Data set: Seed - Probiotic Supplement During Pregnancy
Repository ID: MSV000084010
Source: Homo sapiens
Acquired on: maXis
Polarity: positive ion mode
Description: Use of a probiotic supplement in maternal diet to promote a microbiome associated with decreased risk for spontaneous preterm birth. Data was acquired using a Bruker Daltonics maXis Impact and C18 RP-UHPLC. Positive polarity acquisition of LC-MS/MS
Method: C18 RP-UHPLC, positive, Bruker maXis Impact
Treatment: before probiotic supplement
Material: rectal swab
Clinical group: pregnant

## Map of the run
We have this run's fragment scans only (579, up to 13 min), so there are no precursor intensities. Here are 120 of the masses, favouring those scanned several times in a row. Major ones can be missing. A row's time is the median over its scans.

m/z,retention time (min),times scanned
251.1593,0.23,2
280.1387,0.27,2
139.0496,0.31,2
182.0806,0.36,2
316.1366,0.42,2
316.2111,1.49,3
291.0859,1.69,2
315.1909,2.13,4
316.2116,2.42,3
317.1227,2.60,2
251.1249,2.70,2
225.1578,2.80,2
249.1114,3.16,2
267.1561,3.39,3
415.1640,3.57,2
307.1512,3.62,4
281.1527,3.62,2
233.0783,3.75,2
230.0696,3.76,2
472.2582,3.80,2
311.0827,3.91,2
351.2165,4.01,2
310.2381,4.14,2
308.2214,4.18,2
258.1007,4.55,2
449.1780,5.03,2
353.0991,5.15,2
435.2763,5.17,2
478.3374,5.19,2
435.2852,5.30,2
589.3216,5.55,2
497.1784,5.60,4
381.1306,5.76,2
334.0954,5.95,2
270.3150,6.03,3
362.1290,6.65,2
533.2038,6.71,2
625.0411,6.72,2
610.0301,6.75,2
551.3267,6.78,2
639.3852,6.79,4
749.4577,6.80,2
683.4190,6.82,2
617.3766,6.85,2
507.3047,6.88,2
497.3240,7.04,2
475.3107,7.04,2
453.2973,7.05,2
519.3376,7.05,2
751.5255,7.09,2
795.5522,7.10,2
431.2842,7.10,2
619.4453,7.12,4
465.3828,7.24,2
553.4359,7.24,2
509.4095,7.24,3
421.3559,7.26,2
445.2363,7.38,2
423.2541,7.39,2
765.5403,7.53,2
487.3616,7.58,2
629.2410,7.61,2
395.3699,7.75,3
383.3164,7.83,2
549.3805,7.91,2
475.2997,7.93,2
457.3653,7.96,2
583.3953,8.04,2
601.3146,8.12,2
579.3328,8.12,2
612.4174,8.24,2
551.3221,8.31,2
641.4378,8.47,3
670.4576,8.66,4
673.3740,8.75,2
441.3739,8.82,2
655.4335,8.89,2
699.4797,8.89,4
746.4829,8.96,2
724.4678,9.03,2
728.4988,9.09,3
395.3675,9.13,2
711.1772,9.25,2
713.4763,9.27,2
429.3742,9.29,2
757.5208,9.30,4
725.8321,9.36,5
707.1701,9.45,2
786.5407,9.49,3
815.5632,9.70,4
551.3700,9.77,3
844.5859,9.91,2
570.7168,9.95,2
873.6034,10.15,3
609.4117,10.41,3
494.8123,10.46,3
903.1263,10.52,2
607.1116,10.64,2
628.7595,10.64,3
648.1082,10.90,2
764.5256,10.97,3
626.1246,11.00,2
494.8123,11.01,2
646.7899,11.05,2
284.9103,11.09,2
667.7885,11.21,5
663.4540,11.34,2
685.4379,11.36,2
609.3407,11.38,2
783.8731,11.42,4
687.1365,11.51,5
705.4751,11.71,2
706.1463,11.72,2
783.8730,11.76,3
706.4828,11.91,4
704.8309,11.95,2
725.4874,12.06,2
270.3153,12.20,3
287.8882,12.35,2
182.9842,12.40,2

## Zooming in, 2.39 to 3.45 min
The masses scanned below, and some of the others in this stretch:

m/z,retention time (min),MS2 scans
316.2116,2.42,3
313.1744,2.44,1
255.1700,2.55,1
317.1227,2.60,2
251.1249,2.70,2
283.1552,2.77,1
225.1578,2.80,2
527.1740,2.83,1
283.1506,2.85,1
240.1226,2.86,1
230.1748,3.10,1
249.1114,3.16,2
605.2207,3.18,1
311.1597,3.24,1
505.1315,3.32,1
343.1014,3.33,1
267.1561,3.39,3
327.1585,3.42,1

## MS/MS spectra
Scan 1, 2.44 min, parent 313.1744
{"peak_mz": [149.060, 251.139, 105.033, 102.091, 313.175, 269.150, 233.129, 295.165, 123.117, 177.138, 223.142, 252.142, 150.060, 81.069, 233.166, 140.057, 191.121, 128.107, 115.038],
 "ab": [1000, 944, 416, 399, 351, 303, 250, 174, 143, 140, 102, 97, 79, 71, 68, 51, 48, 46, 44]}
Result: Formula candidates: C15H25N2O5+ 0.44.

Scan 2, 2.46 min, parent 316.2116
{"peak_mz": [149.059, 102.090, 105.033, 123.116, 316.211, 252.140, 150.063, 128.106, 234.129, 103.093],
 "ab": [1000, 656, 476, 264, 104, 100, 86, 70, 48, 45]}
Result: C16H30NO5+; most likely C16H29NO5 as [M+H]+. No structure assigned. Likely class: Fatty Acyls.
Possible structures for C16H29NO5 [M+H]+ (probability):
- 0.21 COC(=O)CCC(=O)OCCN1C(C)(C)CC(O)CC1(C)C
- 0.06 COC(=O)CCC(=O)OC1CC(C)(C)N(CCO)C(C)(C)C1 (in silico)
- 0.73 other

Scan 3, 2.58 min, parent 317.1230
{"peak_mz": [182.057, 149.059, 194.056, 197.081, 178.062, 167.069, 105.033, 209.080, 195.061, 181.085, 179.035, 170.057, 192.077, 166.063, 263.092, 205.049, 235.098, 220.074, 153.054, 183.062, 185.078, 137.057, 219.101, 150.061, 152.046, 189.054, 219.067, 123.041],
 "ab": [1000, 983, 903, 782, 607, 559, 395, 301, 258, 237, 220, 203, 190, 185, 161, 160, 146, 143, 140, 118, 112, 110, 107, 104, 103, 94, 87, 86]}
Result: C14H21O8+; most likely C14H20O8 as [M+H]+. No structure assigned. This scan alone may not settle the call.

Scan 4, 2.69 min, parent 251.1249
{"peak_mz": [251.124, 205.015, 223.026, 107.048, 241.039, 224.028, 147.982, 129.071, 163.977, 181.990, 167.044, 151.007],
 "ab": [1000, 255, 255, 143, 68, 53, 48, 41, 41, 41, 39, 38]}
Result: Composition C12H20NaO4+; not identified further. Another ion of the same compound would help confirm this.

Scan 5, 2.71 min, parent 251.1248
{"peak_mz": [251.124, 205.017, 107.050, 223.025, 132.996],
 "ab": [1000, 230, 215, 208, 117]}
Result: Composition C12H20NaO4+; not identified further. Another ion of the same compound would help confirm this.

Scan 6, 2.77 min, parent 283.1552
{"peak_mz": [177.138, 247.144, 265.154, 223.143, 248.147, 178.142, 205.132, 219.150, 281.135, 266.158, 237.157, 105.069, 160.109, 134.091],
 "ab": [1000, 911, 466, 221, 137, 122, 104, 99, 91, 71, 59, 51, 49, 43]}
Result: Tentative composition C13H24NaO5+. This scan alone may not settle the call. Much of the strong signal is not assigned to this ion.

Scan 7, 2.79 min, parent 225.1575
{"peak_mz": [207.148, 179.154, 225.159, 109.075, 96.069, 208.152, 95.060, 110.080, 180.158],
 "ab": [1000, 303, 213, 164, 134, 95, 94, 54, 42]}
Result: [M+H]+ of C12H20N2O2; best candidate, uncertain: 8-(1-methylimidazol-2-yl)octanoic acid, Cn1ccnc1CCCCCCCC(=O)O. Likely class: Fatty Acyls.
Possible structures for C12H20N2O2 [M+H]+ (probability):
- 0.50 8-(1-methylimidazol-2-yl)octanoic acid, Cn1ccnc1CCCCCCCC(=O)O
- 0.50 other

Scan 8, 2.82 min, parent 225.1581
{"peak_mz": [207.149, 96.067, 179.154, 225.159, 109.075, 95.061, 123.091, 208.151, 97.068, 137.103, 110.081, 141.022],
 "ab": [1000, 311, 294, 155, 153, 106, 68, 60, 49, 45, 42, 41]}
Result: [M+H]+ of C12H20N2O2; best candidate, uncertain: 8-(1-methylimidazol-2-yl)octanoic acid, Cn1ccnc1CCCCCCCC(=O)O. Likely class: Fatty Acyls.
Possible structures for C12H20N2O2 [M+H]+ (probability):
- 0.50 8-(1-methylimidazol-2-yl)octanoic acid, Cn1ccnc1CCCCCCCC(=O)O
- 0.50 other

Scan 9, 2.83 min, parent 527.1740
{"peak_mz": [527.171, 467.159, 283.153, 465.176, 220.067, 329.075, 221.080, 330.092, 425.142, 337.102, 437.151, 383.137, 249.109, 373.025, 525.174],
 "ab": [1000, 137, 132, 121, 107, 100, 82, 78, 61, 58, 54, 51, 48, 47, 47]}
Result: C22H32NaO13+; most likely C22H32O13 as [M+Na]+. No structure assigned. Likely class: Saccharolipids. This scan alone may not settle the call.
Possible structures for C22H32O13 [M+Na]+ (probability):
- 0.15 COc1cc(CC(O)CO)ccc1OC1OC(COC(=O)CC(C)(O)CC(=O)O)C(O)C(O)C1O (in silico)
- 0.85 other

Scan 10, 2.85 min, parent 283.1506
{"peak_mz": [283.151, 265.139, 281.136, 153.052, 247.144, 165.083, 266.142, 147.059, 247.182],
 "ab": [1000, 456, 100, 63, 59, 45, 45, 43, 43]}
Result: Tentative composition C13H24NaO5+.

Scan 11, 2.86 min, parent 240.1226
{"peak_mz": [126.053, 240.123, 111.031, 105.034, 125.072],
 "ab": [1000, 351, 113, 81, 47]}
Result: C12H18NO4+; most likely C12H17NO4 as [M+H]+. No structure assigned.

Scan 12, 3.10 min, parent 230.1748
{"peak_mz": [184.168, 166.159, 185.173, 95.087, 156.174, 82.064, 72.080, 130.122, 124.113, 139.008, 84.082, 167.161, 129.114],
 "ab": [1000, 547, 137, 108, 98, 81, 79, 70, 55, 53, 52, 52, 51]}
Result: C12H24NO3+; most likely C12H23NO3 as [M+H]+. No structure assigned. Likely class: Carboxylic acids and derivatives.

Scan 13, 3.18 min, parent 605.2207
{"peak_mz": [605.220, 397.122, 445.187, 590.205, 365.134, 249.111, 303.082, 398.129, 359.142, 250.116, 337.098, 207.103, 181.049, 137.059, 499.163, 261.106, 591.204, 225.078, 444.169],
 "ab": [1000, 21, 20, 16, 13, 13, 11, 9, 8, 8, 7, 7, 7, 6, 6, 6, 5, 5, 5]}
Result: Tentatively Lyoniresinol 9'-glucoside, COc1cc(C2c3c(cc(OC)c(O)c3OC)CC(CO)C2COC2OC(CO)C(O)C(O)C2O)cc(OC)c1O or a related isomer (C28H38O13, [M+Na]+). This scan alone may not settle the call.

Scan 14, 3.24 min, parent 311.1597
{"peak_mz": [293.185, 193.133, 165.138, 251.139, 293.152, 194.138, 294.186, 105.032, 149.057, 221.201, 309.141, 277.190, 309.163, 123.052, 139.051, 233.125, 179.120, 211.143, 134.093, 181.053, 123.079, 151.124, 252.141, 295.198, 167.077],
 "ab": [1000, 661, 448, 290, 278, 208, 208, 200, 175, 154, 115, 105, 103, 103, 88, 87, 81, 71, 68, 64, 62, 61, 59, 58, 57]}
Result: Composition C15H23N2O5+; not identified further. This scan alone may not settle the call.

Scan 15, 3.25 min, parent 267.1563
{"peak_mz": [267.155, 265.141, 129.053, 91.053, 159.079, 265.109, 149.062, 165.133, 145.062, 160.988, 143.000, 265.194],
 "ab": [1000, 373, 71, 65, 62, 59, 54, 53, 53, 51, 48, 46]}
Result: Composition C15H23O4+; not identified further. This scan alone may not settle the call.

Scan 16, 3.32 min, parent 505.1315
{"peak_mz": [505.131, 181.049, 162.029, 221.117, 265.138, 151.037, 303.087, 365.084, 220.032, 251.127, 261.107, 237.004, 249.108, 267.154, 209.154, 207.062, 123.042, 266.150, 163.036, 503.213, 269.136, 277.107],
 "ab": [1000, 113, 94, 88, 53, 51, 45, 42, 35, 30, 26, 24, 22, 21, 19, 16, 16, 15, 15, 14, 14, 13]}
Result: C22H26NaO12+; most likely C22H26O12 as [M+Na]+. No structure assigned. This scan alone may not settle the call.
Possible structures for C22H26O12 [M+Na]+ (probability):
- 0.22 COc1cc(OC2OC(COC(=O)c3cc(OC)c(O)c(OC)c3)C(O)C(O)C2O)ccc1O
- 0.20 4-Hydroxy-2-methoxyphenol 1-O-(6-O-syringoyl)glucoside, COc1cc(O)ccc1OC1OC(COC(=O)c2cc(OC)c(O)c(OC)c2)C(O)C(O)C1O
- 0.58 other

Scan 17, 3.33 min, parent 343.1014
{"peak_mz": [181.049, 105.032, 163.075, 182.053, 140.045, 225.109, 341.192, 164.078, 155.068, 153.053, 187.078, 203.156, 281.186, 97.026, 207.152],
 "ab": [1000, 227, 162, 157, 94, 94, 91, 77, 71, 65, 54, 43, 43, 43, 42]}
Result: Tentatively COc1cc(C(=O)OCC2OC(O)C(O)C(O)C2O)cc(OC)c1O or a related isomer (C15H20O10, [M+H-H2O]+).
Possible structures for C15H20O10 [M+H-H2O]+ (probability):
- 0.42 COc1cc(C(=O)OCC2OC(O)C(O)C(O)C2O)cc(OC)c1O
- 0.08 Benzoic acid + 1O, 2MeO, O-Hex, COc1cc(C(=O)OC2OC(CO)C(O)C(O)C2O)cc(OC)c1O
- 0.03 COc1cc(C(=O)OC2C(O)OC(CO)C(O)C2O)cc(OC)c1O
- 0.03 COc1cc(C(=O)OC2C(O)C(O)OC(CO)C2O)cc(OC)c1O (in silico)
- 0.44 other

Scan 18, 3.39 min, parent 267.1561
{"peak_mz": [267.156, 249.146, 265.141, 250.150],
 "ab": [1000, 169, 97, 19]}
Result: Tentatively Brassylic acid, O=C(O)CCCCCCCCCCCC(=O)O or a related isomer (C13H24O4, [M+Na]+).
Possible structures for C13H24O4 [M+Na]+ (probability):
- 0.41 Brassylic acid, O=C(O)CCCCCCCCCCCC(=O)O
- 0.03 7-Megastigmene-3,5,6,9-tetraol, CC(O)C=CC1(O)C(C)(C)CC(O)CC1(C)O
- 0.56 other

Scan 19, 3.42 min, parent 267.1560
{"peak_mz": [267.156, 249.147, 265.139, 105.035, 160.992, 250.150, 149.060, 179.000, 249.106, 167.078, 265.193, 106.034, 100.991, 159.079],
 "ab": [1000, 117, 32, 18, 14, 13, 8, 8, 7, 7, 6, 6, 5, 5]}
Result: Tentatively Brassylic acid, O=C(O)CCCCCCCCCCCC(=O)O or a related isomer (C13H24O4, [M+Na]+).
Possible structures for C13H24O4 [M+Na]+ (probability):
- 0.39 Brassylic acid, O=C(O)CCCCCCCCCCCC(=O)O
- 0.03 7-Megastigmene-3,5,6,9-tetraol, CC(O)C=CC1(O)C(C)(C)CC(O)CC1(C)O
- 0.58 other

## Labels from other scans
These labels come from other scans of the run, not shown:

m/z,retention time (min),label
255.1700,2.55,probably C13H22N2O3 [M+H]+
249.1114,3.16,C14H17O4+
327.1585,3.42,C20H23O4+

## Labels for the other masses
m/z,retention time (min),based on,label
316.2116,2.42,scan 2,probably C16H29NO5 [M+H]+
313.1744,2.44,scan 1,not assigned
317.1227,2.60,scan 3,probably C14H20O8 [M+H]+
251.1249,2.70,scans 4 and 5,probably C12H20NaO4+
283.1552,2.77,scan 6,tentatively C13H24NaO5+ (the spectrum may be mixed)
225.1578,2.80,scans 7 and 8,"tentatively 8-(1-methylimidazol-2-yl)octanoic acid, C12H20N2O2 [M+H]+"
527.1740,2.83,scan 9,probably C22H32O13 [M+Na]+
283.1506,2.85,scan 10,tentatively C13H24NaO5+
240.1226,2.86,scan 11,probably C12H17NO4 [M+H]+
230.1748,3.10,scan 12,probably C12H23NO3 [M+H]+
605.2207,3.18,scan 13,"tentatively Lyoniresinol 9'-glucoside or an isomer, C28H38O13 [M+Na]+"
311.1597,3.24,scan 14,probably C15H23N2O5+
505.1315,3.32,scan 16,probably C22H26O12 [M+Na]+
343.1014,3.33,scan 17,"tentatively COc1cc(C(=O)OCC2OC(O)C(O)C(O)C2O)cc(OC)c1O or an isomer, C15H20O10 [M+H-H2O]+"
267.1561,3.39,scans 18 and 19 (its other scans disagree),"tentatively Brassylic acid or an isomer, C13H24O4 [M+Na]+, usually a lab contaminant"